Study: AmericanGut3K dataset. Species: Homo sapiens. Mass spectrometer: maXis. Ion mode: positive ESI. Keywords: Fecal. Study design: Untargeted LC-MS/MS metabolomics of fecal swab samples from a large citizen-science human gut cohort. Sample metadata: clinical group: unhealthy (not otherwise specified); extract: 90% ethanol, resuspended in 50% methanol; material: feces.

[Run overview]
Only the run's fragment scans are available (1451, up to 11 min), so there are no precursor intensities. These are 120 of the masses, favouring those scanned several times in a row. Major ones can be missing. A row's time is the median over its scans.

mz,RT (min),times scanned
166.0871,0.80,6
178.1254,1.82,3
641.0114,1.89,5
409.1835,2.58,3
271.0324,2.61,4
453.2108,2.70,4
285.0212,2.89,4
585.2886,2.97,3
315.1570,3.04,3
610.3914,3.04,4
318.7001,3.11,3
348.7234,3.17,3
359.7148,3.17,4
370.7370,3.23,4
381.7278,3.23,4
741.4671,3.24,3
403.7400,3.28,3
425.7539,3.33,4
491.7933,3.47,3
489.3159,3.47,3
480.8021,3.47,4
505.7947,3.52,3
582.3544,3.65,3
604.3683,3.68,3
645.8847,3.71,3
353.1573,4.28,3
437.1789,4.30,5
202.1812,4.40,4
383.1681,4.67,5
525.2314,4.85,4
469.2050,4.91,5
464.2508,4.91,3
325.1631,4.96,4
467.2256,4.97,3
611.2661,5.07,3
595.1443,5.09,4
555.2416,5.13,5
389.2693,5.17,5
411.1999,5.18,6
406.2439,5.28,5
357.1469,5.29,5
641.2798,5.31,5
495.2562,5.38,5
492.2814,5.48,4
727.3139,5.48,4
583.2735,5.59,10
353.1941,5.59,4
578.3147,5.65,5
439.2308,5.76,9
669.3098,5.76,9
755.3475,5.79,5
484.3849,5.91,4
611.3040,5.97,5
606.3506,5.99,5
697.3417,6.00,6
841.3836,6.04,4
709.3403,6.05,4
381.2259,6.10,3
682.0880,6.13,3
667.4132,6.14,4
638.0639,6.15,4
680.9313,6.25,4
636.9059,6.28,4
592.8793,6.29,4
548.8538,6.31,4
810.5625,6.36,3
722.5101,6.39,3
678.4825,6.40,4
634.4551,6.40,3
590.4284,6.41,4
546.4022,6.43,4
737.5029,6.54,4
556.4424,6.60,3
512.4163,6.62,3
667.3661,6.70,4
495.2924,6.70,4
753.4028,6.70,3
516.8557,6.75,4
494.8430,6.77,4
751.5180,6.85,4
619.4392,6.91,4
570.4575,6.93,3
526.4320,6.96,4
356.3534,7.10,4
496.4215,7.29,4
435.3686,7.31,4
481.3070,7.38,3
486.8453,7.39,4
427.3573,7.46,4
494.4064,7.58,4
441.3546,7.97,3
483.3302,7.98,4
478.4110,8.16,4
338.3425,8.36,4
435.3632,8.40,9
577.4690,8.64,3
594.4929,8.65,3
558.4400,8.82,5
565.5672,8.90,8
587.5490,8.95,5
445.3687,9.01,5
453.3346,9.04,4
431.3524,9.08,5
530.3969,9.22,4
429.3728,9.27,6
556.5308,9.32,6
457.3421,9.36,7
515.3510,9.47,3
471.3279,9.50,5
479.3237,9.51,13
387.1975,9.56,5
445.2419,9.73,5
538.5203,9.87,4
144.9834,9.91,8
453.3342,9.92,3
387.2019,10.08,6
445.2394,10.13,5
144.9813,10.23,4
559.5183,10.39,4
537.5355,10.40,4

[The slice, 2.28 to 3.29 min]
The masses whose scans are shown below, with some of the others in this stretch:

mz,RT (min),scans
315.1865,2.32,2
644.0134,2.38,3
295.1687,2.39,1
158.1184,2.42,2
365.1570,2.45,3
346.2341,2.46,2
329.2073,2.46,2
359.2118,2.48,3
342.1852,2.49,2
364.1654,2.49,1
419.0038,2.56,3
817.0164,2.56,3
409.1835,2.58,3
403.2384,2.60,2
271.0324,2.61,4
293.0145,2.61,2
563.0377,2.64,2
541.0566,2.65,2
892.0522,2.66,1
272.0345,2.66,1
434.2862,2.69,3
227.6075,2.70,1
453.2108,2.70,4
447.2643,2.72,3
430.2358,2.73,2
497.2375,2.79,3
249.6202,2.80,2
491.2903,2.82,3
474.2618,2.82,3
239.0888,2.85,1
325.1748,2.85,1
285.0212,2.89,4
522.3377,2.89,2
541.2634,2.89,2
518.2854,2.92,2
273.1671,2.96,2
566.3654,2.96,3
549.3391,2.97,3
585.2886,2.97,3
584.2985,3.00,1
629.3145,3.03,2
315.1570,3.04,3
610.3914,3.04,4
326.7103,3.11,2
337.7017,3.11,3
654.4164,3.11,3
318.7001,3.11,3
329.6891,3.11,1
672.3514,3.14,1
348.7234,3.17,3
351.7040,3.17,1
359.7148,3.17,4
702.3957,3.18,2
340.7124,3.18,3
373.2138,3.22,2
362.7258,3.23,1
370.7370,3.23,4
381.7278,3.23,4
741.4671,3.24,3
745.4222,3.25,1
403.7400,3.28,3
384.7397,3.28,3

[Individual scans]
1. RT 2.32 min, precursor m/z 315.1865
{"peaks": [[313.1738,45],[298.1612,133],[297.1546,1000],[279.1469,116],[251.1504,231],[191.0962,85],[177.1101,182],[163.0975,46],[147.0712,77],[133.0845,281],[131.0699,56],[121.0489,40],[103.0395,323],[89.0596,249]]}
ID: Probably not a sample metabolite as such: magnesium adduct ion, MgC15H31O3S+.

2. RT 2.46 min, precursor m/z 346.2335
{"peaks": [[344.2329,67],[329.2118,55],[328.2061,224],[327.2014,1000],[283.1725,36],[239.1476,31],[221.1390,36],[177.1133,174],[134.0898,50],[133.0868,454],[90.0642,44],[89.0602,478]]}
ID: Tentatively heptaethylene glycol, OCCOCCOCCOCCOCCOCCOCCO (C14H30O8, [M+NH4]+). What was isolated is the M+2 isotope of that ion.

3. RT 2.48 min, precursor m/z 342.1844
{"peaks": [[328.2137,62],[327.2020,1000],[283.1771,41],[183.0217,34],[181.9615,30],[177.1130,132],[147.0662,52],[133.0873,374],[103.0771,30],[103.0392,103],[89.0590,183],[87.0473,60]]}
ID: Probably not a sample metabolite as such: magnesium adduct ion, MgC18H28N3S+.

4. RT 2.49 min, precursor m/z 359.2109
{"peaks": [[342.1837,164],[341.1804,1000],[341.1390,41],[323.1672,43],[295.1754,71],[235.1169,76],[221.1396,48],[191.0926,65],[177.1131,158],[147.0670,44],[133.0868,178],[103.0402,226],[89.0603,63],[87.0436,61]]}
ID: Probably not a sample metabolite as such: magnesium adduct ion, MgC17H35O4S+.

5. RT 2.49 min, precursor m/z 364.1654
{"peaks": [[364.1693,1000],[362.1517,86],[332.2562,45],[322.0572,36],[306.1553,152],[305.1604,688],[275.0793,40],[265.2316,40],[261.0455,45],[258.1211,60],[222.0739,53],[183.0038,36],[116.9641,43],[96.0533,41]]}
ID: Tentative composition C21H22N3O3+.

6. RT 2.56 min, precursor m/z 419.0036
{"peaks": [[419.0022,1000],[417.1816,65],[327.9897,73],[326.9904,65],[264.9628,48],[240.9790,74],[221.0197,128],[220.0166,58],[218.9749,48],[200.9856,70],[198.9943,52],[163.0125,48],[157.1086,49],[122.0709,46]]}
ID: Tentative composition C12H19Cl3NaO8+. A better scan would help confirm this.

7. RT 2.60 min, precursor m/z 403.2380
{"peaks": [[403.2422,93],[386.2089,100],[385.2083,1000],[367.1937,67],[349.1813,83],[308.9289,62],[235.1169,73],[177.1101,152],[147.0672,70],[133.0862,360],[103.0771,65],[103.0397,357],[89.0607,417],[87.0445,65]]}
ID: Probably not a sample metabolite as such: magnesium adduct ion, MgC14H36N4O6Na+. A better scan would help confirm this.

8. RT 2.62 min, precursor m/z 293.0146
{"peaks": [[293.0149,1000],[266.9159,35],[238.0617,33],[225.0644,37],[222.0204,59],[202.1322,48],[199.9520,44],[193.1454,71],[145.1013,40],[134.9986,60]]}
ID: Ion formula C9H10N4NaO2S2+; adduct and structure open. Another ion of the same compound would help confirm this.

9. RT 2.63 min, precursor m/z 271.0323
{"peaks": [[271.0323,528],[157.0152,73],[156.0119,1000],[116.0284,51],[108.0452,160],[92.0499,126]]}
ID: C9H10N4O2S2, seen as [M+H]+. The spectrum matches sulfamethizole, Cc1nnc(NS(=O)(=O)c2ccc(N)cc2)s1 (MSI level 2).
Peaks: m/z 92.0499 C6H6N+ | m/z 108.0452 C6H6NO+ | m/z 156.0119 C6H6NO2S+ | m/z 271.0323 precursor

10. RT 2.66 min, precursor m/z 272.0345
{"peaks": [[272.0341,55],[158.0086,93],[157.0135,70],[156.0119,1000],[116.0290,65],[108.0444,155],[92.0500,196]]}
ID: Likely sulfamethizole, Cc1nnc(NS(=O)(=O)c2ccc(N)cc2)s1 (C9H10N4O2S2, [M+H]+). What was isolated is the M+1 isotope of that ion.

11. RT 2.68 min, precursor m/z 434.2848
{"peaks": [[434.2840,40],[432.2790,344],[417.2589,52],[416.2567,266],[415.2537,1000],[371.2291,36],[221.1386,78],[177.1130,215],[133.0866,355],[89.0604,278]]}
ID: Low-mass fragments fit 89.0604 C4H9O2+.

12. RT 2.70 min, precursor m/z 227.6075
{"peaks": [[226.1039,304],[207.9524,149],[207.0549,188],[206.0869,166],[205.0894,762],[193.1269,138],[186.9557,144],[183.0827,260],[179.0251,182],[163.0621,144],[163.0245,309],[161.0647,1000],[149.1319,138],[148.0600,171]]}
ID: Unknown.

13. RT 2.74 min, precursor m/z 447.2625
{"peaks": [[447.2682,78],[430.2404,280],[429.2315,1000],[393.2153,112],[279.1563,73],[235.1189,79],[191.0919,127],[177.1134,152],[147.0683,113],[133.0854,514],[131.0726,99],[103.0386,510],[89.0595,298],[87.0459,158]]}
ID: Low-mass fragments fit 103.0386 C4H7O3+, 89.0595 C4H9O2+.

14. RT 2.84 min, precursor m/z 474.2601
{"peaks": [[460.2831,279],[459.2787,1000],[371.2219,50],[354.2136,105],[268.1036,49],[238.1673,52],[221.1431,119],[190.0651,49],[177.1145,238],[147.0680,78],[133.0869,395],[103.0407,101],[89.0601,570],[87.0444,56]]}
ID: Low-mass fragments fit 89.0601 C4H9O2+, 87.0444 C4H7O2+.

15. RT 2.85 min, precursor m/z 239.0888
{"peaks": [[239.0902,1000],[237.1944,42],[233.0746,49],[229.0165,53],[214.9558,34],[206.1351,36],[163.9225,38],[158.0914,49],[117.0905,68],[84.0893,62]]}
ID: Ion formula C10H16NaO5+; adduct and structure open. Another ion of the same compound would help confirm this.

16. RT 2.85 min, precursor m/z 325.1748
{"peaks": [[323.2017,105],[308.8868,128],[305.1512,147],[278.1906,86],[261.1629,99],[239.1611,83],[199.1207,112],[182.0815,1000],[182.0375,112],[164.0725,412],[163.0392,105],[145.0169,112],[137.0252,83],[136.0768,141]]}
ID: Ion C16H25N2O5+, likely [M+H]+ of C16H24N2O5; structure open. A better scan would help confirm this.
Peaks: m/z 163.0392 C9H7O3+ | m/z 182.0815 C9H12NO3+

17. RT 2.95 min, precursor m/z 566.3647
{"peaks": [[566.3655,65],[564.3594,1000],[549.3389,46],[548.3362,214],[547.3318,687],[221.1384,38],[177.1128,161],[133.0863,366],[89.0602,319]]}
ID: Low-mass fragments fit 89.0602 C4H9O2+.

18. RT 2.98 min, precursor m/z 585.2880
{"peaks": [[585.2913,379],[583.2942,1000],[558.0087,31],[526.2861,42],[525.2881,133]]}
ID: Tentative composition C24H50KO13+. A better scan would help confirm this. Much of the strong signal is not assigned to this ion.

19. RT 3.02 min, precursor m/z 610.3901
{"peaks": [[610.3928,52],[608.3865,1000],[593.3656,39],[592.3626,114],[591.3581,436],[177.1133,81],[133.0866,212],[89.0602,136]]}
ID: Low-mass fragments fit 89.0602 C4H9O2+.

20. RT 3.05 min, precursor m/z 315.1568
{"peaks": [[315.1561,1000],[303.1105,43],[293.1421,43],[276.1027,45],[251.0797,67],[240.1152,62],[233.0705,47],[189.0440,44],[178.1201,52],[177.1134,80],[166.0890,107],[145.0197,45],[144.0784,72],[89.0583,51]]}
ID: Tentative composition C19H23O4+. A better scan would help confirm this.

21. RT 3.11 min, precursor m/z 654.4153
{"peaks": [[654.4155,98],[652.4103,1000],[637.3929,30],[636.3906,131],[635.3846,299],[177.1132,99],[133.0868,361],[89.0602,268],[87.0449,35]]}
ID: Tentatively HO-PEG14-OH, OCCOCCOCCOCCOCCOCCOCCOCCOCCOCCOCCOCCOCCOCCO (C28H58O15, [M+NH4]+). What was isolated is the M+2 isotope of that ion.

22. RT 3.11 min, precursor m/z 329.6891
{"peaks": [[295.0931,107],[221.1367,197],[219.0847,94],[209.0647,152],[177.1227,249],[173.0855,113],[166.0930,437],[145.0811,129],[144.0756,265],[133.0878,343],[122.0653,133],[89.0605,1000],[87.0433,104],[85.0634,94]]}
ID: Low-mass fragments fit 89.0605 C4H9O2+, 87.0433 C4H7O2+.

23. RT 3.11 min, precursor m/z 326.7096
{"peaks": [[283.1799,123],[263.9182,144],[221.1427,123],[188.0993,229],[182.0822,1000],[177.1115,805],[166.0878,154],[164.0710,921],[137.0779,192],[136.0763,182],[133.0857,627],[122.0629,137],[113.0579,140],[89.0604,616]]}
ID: Low-mass fragments fit 89.0604 C4H9O2+.

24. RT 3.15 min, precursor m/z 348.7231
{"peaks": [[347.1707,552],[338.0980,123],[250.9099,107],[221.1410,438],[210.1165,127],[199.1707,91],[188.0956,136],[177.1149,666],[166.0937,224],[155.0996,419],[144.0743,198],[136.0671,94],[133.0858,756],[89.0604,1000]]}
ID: Low-mass fragments fit 89.0604 C4H9O2+.

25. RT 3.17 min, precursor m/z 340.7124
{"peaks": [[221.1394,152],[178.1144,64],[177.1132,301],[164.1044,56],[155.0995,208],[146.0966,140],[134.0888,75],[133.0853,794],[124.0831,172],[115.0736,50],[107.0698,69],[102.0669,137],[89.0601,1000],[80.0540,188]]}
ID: Low-mass fragments fit 107.0698 C4H11O3+, 89.0601 C4H9O2+.

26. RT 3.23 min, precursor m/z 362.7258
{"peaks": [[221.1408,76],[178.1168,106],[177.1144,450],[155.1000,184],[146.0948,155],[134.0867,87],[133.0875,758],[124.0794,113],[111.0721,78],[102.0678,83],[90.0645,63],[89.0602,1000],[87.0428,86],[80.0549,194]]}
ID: Low-mass fragments fit 89.0602 C4H9O2+, 87.0428 C4H7O2+.

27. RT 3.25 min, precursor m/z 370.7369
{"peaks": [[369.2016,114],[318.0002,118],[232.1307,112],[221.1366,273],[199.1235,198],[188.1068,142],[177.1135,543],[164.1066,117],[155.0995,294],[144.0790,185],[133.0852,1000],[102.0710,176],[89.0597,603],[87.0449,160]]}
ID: Low-mass fragments fit 89.0597 C4H9O2+, 87.0449 C4H7O2+.

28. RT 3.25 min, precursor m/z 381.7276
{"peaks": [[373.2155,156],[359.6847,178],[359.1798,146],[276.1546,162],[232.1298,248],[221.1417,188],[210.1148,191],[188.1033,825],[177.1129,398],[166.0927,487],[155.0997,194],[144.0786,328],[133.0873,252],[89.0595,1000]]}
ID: Low-mass fragments fit 89.0595 C4H9O2+.

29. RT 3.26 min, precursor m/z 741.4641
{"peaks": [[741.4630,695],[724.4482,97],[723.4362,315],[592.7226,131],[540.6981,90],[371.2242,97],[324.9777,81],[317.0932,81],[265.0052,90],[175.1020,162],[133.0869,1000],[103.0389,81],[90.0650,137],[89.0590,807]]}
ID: Low-mass fragments fit 103.0389 C4H7O3+, 89.0590 C4H9O2+.

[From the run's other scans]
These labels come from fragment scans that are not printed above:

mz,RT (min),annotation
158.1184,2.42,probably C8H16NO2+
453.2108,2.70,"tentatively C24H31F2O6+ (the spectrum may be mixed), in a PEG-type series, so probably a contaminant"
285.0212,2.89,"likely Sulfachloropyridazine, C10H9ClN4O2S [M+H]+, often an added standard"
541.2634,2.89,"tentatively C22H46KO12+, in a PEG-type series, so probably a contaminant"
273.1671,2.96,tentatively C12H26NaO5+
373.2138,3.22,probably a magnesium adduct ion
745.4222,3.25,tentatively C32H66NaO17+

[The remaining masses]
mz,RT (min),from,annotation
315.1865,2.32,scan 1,"probably a magnesium adduct ion, in a PEG-type series, so probably a contaminant"
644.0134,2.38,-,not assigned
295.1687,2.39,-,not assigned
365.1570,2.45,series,"likely an ethoxylated polymer, one of a series 44.026 Da apart in neutral mass"
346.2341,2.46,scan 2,perhaps an isotope peak of C14H34NO8+
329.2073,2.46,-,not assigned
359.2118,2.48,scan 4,"probably a magnesium adduct ion, in a PEG-type series, so probably a contaminant"
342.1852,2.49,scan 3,probably a magnesium adduct ion
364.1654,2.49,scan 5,tentatively C21H22N3O3+
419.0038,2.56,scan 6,tentatively C12H19Cl3NaO8+
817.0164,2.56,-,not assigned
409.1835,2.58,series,"likely an ethoxylated polymer, one of a series 44.026 Da apart in neutral mass"
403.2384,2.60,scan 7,"probably a magnesium adduct ion, in a PEG-type series, so probably a contaminant"
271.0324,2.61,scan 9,"putatively sulfamethizole, C9H10N4O2S2 [M+H]+, often an added standard"
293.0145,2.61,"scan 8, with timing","probably [M+Na]+ of the molecule that gives 271.0324 (putatively sulfamethizole), often an added standard"
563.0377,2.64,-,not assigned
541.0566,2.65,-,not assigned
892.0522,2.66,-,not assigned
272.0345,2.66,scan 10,perhaps an isotope peak of C9H11N4O2S2+
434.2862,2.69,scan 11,not assigned
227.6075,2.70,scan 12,not assigned
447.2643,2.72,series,"likely an ethoxylated polymer, one of a series 44.026 Da apart in neutral mass"
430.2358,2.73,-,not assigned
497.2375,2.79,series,"likely an ethoxylated polymer, one of a series 44.026 Da apart in neutral mass"
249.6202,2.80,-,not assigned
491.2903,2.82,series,"likely an ethoxylated polymer, one of a series 44.026 Da apart in neutral mass"
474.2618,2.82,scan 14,not assigned
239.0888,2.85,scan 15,probably C10H16NaO5+
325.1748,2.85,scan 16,probably C16H24N2O5 [M+H]+
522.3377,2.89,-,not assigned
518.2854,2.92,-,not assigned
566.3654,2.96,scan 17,not assigned
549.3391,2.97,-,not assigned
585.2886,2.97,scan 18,"tentatively C24H50KO13+ (the spectrum may be mixed), in a PEG-type series, so probably a contaminant"
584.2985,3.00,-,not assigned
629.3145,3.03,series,"likely an ethoxylated polymer, one of a series 44.026 Da apart in neutral mass"
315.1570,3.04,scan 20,tentatively C19H23O4+
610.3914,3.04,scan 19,not assigned
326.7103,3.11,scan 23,not assigned
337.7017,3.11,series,"likely an ethoxylated polymer, one of a series 44.026 Da apart in neutral mass"
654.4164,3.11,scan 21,perhaps an isotope peak of C28H62NO15+
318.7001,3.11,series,"likely an ethoxylated polymer, one of a series 44.026 Da apart in neutral mass"
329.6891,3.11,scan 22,not assigned
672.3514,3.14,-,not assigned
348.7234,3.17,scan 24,not assigned
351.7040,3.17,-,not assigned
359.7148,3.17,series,"likely an ethoxylated polymer, one of a series 44.026 Da apart in neutral mass"
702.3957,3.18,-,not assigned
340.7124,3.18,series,"likely an ethoxylated polymer, one of a series 44.026 Da apart in neutral mass"
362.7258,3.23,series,"likely an ethoxylated polymer, one of a series 44.026 Da apart in neutral mass"
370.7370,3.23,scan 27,not assigned
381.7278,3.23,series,"likely an ethoxylated polymer, one of a series 44.026 Da apart in neutral mass"
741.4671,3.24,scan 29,not assigned
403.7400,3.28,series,"likely an ethoxylated polymer, one of a series 44.026 Da apart in neutral mass"
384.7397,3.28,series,"likely an ethoxylated polymer, one of a series 44.026 Da apart in neutral mass"

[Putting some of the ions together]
- At 2.61 min, 2 masses probably come from one molecule, putatively sulfamethizole (C9H10N4O2S2), often an added standard: 271.0324 [M+H]+ and 293.0145 [M+Na]+.